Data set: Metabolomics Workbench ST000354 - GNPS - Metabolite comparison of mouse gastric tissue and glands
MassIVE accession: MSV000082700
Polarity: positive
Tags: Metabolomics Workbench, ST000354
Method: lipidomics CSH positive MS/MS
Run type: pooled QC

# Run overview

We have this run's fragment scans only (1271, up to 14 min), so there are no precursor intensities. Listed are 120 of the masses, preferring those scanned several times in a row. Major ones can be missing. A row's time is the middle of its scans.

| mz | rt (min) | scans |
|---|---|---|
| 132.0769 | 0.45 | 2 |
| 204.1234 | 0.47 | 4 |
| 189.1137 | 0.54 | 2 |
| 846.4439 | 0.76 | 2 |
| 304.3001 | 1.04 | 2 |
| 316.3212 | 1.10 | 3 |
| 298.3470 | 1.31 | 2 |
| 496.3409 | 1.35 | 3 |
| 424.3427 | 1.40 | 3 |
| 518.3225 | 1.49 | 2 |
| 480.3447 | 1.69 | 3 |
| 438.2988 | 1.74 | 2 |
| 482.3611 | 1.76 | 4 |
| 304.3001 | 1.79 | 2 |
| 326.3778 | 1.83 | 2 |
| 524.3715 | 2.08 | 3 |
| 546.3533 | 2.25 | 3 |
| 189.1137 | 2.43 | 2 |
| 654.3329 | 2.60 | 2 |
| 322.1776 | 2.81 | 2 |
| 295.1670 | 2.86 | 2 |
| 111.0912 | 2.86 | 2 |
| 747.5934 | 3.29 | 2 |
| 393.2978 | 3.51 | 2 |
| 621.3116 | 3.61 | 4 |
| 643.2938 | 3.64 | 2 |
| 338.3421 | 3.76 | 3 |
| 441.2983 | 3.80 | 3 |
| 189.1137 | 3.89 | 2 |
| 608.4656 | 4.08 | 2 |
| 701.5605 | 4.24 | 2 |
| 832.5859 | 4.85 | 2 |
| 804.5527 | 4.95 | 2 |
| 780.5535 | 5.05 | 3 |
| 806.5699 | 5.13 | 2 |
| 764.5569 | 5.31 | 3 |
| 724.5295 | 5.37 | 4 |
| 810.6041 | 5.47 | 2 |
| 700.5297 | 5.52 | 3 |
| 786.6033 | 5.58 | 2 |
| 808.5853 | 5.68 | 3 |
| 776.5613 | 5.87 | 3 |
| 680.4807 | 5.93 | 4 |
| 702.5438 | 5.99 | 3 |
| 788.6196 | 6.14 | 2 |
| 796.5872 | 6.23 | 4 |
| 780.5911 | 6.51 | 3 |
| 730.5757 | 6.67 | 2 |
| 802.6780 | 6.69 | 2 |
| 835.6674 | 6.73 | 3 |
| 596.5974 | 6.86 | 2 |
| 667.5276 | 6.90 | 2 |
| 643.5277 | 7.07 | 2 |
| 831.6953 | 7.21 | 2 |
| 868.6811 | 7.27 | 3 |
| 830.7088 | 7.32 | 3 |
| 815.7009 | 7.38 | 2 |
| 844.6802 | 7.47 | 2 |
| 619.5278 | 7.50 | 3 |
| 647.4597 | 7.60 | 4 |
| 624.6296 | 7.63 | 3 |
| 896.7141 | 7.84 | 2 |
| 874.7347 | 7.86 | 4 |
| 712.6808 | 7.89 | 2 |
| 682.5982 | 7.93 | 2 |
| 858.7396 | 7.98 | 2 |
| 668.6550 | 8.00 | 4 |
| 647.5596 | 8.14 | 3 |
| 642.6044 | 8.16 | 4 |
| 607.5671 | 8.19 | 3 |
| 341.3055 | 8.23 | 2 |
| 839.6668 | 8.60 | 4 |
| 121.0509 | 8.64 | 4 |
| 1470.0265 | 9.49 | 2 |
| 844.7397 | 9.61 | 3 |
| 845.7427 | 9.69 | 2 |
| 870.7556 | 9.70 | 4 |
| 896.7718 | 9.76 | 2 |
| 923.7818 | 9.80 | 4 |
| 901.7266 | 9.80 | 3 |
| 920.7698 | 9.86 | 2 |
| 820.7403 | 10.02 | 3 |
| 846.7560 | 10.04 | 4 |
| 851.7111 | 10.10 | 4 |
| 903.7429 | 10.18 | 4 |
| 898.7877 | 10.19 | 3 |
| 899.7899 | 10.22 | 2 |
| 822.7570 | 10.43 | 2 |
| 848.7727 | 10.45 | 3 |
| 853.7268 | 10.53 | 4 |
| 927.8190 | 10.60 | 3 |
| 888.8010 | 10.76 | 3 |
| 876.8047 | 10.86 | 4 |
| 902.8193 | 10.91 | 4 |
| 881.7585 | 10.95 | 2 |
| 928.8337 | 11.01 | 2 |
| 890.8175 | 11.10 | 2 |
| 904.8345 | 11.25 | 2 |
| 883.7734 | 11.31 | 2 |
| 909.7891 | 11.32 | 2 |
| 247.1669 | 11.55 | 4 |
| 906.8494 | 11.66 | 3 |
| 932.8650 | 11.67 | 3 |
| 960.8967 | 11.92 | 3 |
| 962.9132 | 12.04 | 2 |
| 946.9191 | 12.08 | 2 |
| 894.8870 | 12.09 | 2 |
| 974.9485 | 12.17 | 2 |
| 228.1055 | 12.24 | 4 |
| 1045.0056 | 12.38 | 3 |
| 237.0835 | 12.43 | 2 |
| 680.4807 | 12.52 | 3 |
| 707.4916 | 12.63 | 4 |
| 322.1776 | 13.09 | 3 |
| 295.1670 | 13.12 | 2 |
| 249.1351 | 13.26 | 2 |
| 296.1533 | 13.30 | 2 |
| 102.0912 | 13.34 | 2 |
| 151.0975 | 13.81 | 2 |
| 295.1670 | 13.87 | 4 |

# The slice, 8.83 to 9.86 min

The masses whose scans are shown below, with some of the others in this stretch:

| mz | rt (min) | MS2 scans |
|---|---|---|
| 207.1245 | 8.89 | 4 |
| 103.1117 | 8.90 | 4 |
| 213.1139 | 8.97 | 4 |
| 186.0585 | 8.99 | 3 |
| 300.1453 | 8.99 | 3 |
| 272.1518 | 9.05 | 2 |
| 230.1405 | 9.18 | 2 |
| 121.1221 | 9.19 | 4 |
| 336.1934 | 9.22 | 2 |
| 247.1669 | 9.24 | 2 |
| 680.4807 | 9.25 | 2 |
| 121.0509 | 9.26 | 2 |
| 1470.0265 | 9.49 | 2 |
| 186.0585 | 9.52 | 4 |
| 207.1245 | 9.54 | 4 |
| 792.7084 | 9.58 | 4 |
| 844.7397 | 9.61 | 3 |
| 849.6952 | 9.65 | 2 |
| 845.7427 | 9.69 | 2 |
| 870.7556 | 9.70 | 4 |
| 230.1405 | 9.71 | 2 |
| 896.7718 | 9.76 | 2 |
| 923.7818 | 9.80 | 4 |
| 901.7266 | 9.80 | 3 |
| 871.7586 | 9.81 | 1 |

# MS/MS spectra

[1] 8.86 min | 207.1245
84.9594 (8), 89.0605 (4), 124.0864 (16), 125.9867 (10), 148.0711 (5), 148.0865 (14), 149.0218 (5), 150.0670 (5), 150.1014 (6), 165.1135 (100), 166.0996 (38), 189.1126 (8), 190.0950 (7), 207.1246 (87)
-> Ion formula C10H15N4O+; adduct and structure open. This scan alone may not settle the call. Confidence 0.95.
Assigned peaks:
  207.1246 = C10H15N4O+ (precursor)
  189.1126 = C10H13N4+ (H2O lost)
  165.1135 = C8H13N4+ (C2H2O lost)
  150.1014 = C8H12N3+ (C2H3NO lost)
  148.0865 = C8H10N3+ (C2H5NO lost)
  124.0864 = C6H10N3+ (C4H5NO lost)

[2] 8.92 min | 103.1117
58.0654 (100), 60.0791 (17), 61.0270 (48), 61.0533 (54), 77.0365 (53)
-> Tentative composition C6H15O+. This scan alone may not settle the call. Some main peaks are unassigned, so the spectrum may be mixed.

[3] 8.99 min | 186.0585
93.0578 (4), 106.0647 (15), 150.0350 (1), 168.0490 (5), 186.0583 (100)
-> Likely formula C8H11NO2S ([M+H]+, ion C8H12NO2S+). This scan alone may not settle the call. Confidence 0.93.
Assigned peaks:
  186.0583 = C8H12NO2S+ (precursor)
  106.0647 = C7H8N+ (CH4O2S lost)
  93.0578 = C6H7N+•

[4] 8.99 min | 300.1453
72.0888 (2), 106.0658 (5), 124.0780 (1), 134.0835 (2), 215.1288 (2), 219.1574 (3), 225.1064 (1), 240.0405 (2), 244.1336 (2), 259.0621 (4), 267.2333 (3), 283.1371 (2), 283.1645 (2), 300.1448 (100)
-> No confident formula. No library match.

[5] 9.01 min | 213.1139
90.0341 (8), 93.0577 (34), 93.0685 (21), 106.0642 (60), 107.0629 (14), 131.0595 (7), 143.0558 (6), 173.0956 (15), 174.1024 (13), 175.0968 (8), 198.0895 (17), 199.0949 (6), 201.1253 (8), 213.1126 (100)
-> Likely formula C12H12N4 ([M+H]+, ion C12H13N4+). Confidence 0.78.
Assigned peaks:
  213.1126 = C12H13N4+ (precursor)
  198.0895 = C11H10N4+•
  175.0968 = C9H11N4+ (C3H2 lost)
  174.1024 = C10H12N3+ (C2HN lost)
  131.0595 = C8H7N2+ (C4H6N2 lost)
  106.0642 = C7H8N+ (C5H5N3 lost)
  93.0577 = C6H7N+•
  90.0341 = C6H4N+ (C6H9N3 lost)

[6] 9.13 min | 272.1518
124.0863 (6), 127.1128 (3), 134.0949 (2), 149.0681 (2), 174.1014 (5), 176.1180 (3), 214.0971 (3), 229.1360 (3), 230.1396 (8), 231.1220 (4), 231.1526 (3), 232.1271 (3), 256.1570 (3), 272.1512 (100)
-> Losses from the precursor: C2H2O to 230.1396. By mass alone: 124.0863 C6H10N3+. No confident formula. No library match.

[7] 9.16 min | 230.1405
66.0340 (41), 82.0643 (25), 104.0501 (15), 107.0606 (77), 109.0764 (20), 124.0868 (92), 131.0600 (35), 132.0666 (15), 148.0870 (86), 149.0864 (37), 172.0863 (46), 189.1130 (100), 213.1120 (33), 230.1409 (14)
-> Tentative composition C12H16N5+. Confidence 0.80.
Assigned peaks:
  230.1409 = C12H16N5+ (precursor)
  189.1130 = C10H13N4+ (C2H3N lost)
  172.0863 = C10H10N3+ (C2H6N2 lost)
  148.0870 = C8H10N3+ (C4H6N2 lost)
  131.0600 = C8H7N2+ (C4H9N3 lost)
  124.0868 = C6H10N3+ (C6H6N2 lost)
  109.0764 = C6H9N2+ (C6H7N3 lost)
  107.0606 = C6H7N2+ (C6H9N3 lost)
  104.0501 = C7H6N+ (C5H10N4 lost)
  82.0643 = C5H8N+ (C7H8N4 lost)
  66.0340 = C4H4N+ (C8H12N4 lost)

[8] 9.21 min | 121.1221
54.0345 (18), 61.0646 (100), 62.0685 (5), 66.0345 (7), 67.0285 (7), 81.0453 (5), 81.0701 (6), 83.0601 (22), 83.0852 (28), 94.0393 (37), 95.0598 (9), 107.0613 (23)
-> The ion at 61.0646 would be the monomer if this is a proton-bound dimer. By mass alone: 61.0646 C3H9O+. No confident formula. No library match.

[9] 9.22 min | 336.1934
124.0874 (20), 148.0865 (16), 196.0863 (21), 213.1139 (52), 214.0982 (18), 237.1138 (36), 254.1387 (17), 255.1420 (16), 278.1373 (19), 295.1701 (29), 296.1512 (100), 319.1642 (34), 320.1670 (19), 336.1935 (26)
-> By mass alone: 148.0865 C8H10N3+. No confident formula. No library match.

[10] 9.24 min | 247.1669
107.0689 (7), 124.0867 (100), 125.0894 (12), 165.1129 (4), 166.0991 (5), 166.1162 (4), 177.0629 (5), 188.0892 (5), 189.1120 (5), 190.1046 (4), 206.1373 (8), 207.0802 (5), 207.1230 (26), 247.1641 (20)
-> Tentative composition C12H19N6+. This scan alone may not settle the call. Confidence 0.83.
Assigned peaks:
  247.1641 = C12H19N6+ (precursor)
  165.1129 = C8H13N4+ (C4H6N2 lost)
  124.0867 = C6H10N3+ (C6H9N3 lost)

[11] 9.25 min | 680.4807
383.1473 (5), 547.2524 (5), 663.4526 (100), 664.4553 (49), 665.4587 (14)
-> Likely Tris(2,4-di-tert-butylphenyl)phosphate, CC(C)(C)c1ccc(OP(=O)(Oc2ccc(C(C)(C)C)cc2C(C)(C)C)Oc2ccc(C(C)(C)C)cc2C(C)(C)C)c(C(C)(C)C)c1 (C42H63O4P, [M+NH4]+). Confidence 0.75. Class: Organic phosphoric acids and derivatives. This scan alone may not settle the call.
Assigned peaks:
  663.4526 = C42H64O4P+ (NH3 lost)
Structure candidates for C42H63O4P [M+NH4]+, most likely first:
  Tris(2,4-di-tert-butylphenyl)phosphate, CC(C)(C)c1ccc(OP(=O)(Oc2ccc(C(C)(C)C)cc2C(C)(C)C)Oc2ccc(C(C)(C)C)cc2C(C)(C)C)c(C(C)(C)C)c1: 0.75
  something else: 0.25

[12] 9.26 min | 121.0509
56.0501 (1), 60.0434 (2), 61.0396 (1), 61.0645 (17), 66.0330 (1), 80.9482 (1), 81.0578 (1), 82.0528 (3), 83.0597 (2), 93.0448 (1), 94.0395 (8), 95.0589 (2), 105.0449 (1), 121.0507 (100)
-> Tentative composition C5H5N4+.

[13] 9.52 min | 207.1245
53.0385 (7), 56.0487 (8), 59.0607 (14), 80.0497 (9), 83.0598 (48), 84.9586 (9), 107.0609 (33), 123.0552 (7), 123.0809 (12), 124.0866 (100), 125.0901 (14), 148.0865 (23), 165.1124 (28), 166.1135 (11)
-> Ion formula C10H15N4O+; adduct and structure open. Confidence 0.91.
Assigned peaks:
  165.1124 = C8H13N4+ (C2H2O lost)
  148.0865 = C8H10N3+ (C2H5NO lost)
  124.0866 = C6H10N3+ (C4H5NO lost)
  123.0809 = C8H11O+ (C2H4N4 lost)
  123.0552 = C6H7N2O+ (C4H8N2 lost)
  107.0609 = C6H7N2+ (C4H8N2O lost)
  83.0598 = C4H7N2+ (C6H8N2O lost)
  80.0497 = C5H6N+ (C5H9N3O lost)
  59.0607 = C2H7N2+ (C8H8N2O lost)
  56.0487 = C3H6N+ (C7H9N3O lost)
  53.0385 = C4H5+ (C6H10N4O lost)

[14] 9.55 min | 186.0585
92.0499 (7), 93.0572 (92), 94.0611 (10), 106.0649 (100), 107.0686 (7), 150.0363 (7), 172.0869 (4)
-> Likely formula C8H11NO2S ([M+H]+, ion C8H12NO2S+). Confidence 0.99.
Assigned peaks:
  150.0363 = C8H8NS+ (2 H2O lost)
  106.0649 = C7H8N+ (CH4O2S lost)
  93.0572 = C6H7N+•
  92.0499 = C6H6N+ (C2H6O2S lost)

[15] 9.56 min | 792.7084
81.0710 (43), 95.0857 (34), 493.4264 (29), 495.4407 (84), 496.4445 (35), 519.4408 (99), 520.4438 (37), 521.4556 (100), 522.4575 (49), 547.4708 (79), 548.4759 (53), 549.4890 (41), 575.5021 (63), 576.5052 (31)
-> [M+NH4]+ of TG 46:2, C49H90O6 (rule-based lipid annotation).
Assigned peaks:
  575.5021 = C37H67O4+
  547.4708 = C35H63O4+
  521.4556 = C33H61O4+
  519.4408 = C33H59O4+
  495.4407 = C31H59O4+
  95.0857 = C7H11+

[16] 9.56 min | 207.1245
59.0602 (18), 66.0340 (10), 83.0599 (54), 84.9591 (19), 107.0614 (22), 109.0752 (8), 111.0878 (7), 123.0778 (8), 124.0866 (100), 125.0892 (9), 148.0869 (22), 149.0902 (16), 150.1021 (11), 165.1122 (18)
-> Likely formula C10H14N4O ([M+H]+, ion C10H15N4O+). Confidence 0.80.
Assigned peaks:
  165.1122 = C8H13N4+ (C2H2O lost)
  150.1021 = C8H12N3+ (C2H3NO lost)
  148.0869 = C8H10N3+ (C2H5NO lost)
  124.0866 = C6H10N3+ (C4H5NO lost)
  109.0752 = C6H9N2+ (C4H6N2O lost)
  83.0599 = C4H7N2+ (C6H8N2O lost)
  66.0340 = C4H4N+ (C6H11N3O lost)
  59.0602 = C2H7N2+ (C8H8N2O lost)

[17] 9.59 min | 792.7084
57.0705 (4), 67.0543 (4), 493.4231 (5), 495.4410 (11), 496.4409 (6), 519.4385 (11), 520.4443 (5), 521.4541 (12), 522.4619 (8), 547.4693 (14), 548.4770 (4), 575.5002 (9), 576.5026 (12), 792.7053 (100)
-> Level 3: TG 46:2 | C49H90O6 | [M+NH4]+. Only the total of carbons and double bonds is known.
Assigned peaks:
  792.7053 = C49H94NO6+ (precursor)
  575.5002 = C37H67O4+
  548.4770 = C35H64O4+•
  547.4693 = C35H63O4+
  521.4541 = C33H61O4+
  519.4385 = C33H59O4+
  495.4410 = C31H59O4+
  493.4231 = C31H57O4+
  67.0543 = C5H7+
  57.0705 = C4H9+

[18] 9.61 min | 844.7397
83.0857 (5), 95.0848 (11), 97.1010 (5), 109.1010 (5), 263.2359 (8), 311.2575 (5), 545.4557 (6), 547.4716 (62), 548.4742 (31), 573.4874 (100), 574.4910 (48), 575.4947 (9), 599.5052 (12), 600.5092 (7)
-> Level 3: TG 50:4 | C53H94O6 | [M+NH4]+. Only the total of carbons and double bonds is known.
Assigned peaks:
  573.4874 = C37H65O4+
  547.4716 = C35H63O4+
  545.4557 = C35H61O4+
  311.2575 = C19H35O3+
  263.2359 = C18H31O+
  109.1010 = C8H13+
  97.1010 = C7H13+
  95.0848 = C7H11+
  83.0857 = C6H11+

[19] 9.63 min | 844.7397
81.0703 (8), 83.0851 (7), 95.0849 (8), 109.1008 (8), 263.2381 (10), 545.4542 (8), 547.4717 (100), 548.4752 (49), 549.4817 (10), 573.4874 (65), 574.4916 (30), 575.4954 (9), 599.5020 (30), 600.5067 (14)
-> Lipid: TG 50:4 (C53H94O6, [M+NH4]+).
Assigned peaks:
  599.5020 = C39H67O4+
  573.4874 = C37H65O4+
  547.4717 = C35H63O4+
  545.4542 = C35H61O4+
  109.1008 = C8H13+
  95.0849 = C7H11+
  83.0851 = C6H11+
  81.0703 = C6H9+

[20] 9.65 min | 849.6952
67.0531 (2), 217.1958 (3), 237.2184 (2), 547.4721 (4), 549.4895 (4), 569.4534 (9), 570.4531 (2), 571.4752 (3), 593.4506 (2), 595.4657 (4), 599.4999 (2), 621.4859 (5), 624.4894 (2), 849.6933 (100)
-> Comes out with scan 18, and together they fit one molecule, C53H94O6, as [M+NH4]+ there and [M+Na]+ here. That would make the ion C53H94NaO6+.

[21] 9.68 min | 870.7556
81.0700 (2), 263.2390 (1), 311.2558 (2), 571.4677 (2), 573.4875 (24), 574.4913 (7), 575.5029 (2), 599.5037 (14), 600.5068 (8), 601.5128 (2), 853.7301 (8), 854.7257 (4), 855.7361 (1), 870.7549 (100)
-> Lipid: TG 52:5 (C55H96O6, [M+NH4]+). Sum composition; the individual chains are not resolved.
Assigned peaks:
  870.7549 = C55H100NO6+ (precursor)
  599.5037 = C39H67O4+
  575.5029 = C37H67O4+
  573.4875 = C37H65O4+
  81.0700 = C6H9+

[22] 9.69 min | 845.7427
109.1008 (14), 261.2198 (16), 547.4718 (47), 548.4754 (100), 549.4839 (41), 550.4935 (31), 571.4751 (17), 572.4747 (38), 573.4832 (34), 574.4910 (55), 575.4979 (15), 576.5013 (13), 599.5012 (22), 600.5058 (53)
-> Tentative composition C53H98NO6+. The selected precursor is its M+1 isotope peak.

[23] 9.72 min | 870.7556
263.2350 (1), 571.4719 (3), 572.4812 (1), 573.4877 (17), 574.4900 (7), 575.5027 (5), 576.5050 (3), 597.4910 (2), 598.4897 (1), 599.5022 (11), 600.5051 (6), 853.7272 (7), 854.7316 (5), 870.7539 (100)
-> [M+NH4]+ of TG 52:5, C55H96O6 (rule-based lipid annotation). Only the total of carbons and double bonds is known.
Assigned peaks:
  870.7539 = C55H100NO6+ (precursor)
  854.7316 = C55H98O6+•
  853.7272 = C55H97O6+ (NH3 lost)
  599.5022 = C39H67O4+
  575.5027 = C37H67O4+
  573.4877 = C37H65O4+
  571.4719 = C37H63O4+

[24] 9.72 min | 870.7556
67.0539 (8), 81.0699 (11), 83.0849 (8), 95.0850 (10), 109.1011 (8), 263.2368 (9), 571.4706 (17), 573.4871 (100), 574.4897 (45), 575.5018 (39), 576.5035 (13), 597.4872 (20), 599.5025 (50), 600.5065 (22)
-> Lipid: TG 52:5 (C55H96O6, [M+NH4]+).
Assigned peaks:
  599.5025 = C39H67O4+
  597.4872 = C39H65O4+
  575.5018 = C37H67O4+
  573.4871 = C37H65O4+
  571.4706 = C37H63O4+
  263.2368 = C18H31O+
  109.1011 = C8H13+
  95.0850 = C7H11+
  83.0849 = C6H11+
  81.0699 = C6H9+
  67.0539 = C5H7+

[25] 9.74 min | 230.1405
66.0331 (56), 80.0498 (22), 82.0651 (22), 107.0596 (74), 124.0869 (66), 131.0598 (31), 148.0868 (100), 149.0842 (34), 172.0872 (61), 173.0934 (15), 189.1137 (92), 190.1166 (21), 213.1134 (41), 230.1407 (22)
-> Tentative composition C12H16N5+. Confidence 0.80.
Assigned peaks:
  230.1407 = C12H16N5+ (precursor)
  213.1134 = C12H13N4+ (NH3 lost)
  189.1137 = C10H13N4+ (C2H3N lost)
  172.0872 = C10H10N3+ (C2H6N2 lost)
  148.0868 = C8H10N3+ (C4H6N2 lost)
  131.0598 = C8H7N2+ (C4H9N3 lost)
  124.0869 = C6H10N3+ (C6H6N2 lost)
  107.0596 = C6H7N2+ (C6H9N3 lost)
  82.0651 = C5H8N+ (C7H8N4 lost)
  80.0498 = C5H6N+ (C7H10N4 lost)
  66.0331 = C4H4N+ (C8H12N4 lost)

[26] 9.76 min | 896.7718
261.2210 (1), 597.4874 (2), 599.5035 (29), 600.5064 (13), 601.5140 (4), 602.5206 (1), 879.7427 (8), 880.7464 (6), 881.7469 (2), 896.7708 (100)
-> triacylglycerol; TG 54:6; C57H98O6; [M+NH4]+. Sum composition; the individual chains are not resolved.
Assigned peaks:
  896.7708 = C57H102NO6+ (precursor)
  880.7464 = C57H100O6+•
  879.7427 = C57H99O6+ (NH3 lost)
  599.5035 = C39H67O4+
  597.4874 = C39H65O4+
  261.2210 = C18H29O+

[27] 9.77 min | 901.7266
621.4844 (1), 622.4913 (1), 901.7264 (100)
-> Comes out with scan 26, and the two masses fit one molecule, C57H98O6, as [M+NH4]+ there and [M+Na]+ here. The ion is then C57H98NaO6+.
Assigned peaks:
  901.7264 = C57H98NaO6+ (precursor)
  622.4913 = C39H67NaO4+•

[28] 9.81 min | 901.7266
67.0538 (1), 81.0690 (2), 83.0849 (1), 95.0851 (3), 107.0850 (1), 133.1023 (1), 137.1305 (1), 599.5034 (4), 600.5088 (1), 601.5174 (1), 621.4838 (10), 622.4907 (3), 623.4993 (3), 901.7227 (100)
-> Appears at about the same time as scan 26, and the two masses fit one molecule, C57H98O6, as [M+NH4]+ there and [M+Na]+ here. The ion is then C57H98NaO6+.
Assigned peaks:
  901.7227 = C57H98NaO6+ (precursor)
  623.4993 = C39H68NaO4+
  622.4907 = C39H67NaO4+•
  621.4838 = C39H66NaO4+
  599.5034 = C39H67O4+
  107.0850 = C8H11+
  95.0851 = C7H11+
  83.0849 = C6H11+
  81.0690 = C6H9+
  67.0538 = C5H7+

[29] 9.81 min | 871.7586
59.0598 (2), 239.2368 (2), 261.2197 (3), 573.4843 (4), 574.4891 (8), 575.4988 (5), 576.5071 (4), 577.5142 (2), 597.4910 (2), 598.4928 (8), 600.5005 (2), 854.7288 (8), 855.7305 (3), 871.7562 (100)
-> Losses from the precursor: NH3 to 854.7288. By mass alone: 59.0598 C2H7N2+. No confident formula. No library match.

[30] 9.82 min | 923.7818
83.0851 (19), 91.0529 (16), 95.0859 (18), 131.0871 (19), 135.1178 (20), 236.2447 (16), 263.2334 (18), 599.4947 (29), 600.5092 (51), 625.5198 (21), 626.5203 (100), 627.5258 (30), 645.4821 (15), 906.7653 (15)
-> By mass alone: 95.0859 C7H11+, 83.0851 C6H11+. No confident formula. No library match.

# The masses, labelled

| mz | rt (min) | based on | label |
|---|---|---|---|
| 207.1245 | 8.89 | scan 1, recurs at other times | probably C10H15N4O+ (perhaps background, or a peak's tail) |
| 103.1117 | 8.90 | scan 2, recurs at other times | tentatively C6H15O+ (the spectrum may be mixed) (perhaps background, or a peak's tail) |
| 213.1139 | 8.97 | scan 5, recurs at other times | probably C12H12N4 [M+H]+ (perhaps background, or a peak's tail) |
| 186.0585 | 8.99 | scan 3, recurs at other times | probably C8H11NO2S [M+H]+ (perhaps background, or a peak's tail) |
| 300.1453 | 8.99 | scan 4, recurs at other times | unassigned (perhaps background, or a peak's tail) |
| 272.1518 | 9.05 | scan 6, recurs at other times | unassigned (perhaps background, or a peak's tail) |
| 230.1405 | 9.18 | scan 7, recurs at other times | tentatively C12H16N5+ (perhaps background, or a peak's tail) |
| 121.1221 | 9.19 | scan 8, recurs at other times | unassigned (perhaps background, or a peak's tail) |
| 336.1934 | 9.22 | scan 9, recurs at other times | unassigned (perhaps background, or a peak's tail) |
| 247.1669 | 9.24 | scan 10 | tentatively C12H19N6+ |
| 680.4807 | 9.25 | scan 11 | likely Tris(2,4-di-tert-butylphenyl)phosphate, C42H63O4P [M+NH4]+, usually a lab contaminant |
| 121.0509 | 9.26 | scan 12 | tentatively C5H5N4+ |
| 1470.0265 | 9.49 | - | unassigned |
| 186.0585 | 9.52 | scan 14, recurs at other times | probably C8H11NO2S [M+H]+ (perhaps background, or a peak's tail) |
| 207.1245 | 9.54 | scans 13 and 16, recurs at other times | probably C10H14N4O [M+H]+ (perhaps background, or a peak's tail) |
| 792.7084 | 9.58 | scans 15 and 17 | TG 46:2, C49H90O6 [M+NH4]+ |
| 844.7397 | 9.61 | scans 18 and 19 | TG 50:4, C53H94O6 [M+NH4]+ |
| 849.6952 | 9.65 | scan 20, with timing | probably [M+Na]+ of the molecule that gives 844.7397 (TG 50:4) |
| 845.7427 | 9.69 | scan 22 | perhaps an isotope peak of C53H98NO6+ |
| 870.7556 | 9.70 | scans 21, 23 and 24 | TG 52:5, C55H96O6 [M+NH4]+ |
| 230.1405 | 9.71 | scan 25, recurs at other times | tentatively C12H16N5+ (perhaps background, or a peak's tail) |
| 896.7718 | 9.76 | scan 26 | TG 54:6, C57H98O6 [M+NH4]+ |
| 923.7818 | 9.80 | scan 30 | unassigned |
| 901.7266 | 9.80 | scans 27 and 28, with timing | probably [M+Na]+ of the molecule that gives 896.7718 (TG 54:6) |
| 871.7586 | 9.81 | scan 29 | unassigned |

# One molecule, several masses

- At 9.61 min, 2 masses probably come from one molecule, TG 50:4 (C53H94O6): 844.7397 [M+NH4]+ and 849.6952 [M+Na]+.
- At 9.76 min, 2 masses probably come from one molecule, TG 54:6 (C57H98O6): 896.7718 [M+NH4]+ and 901.7266 [M+Na]+.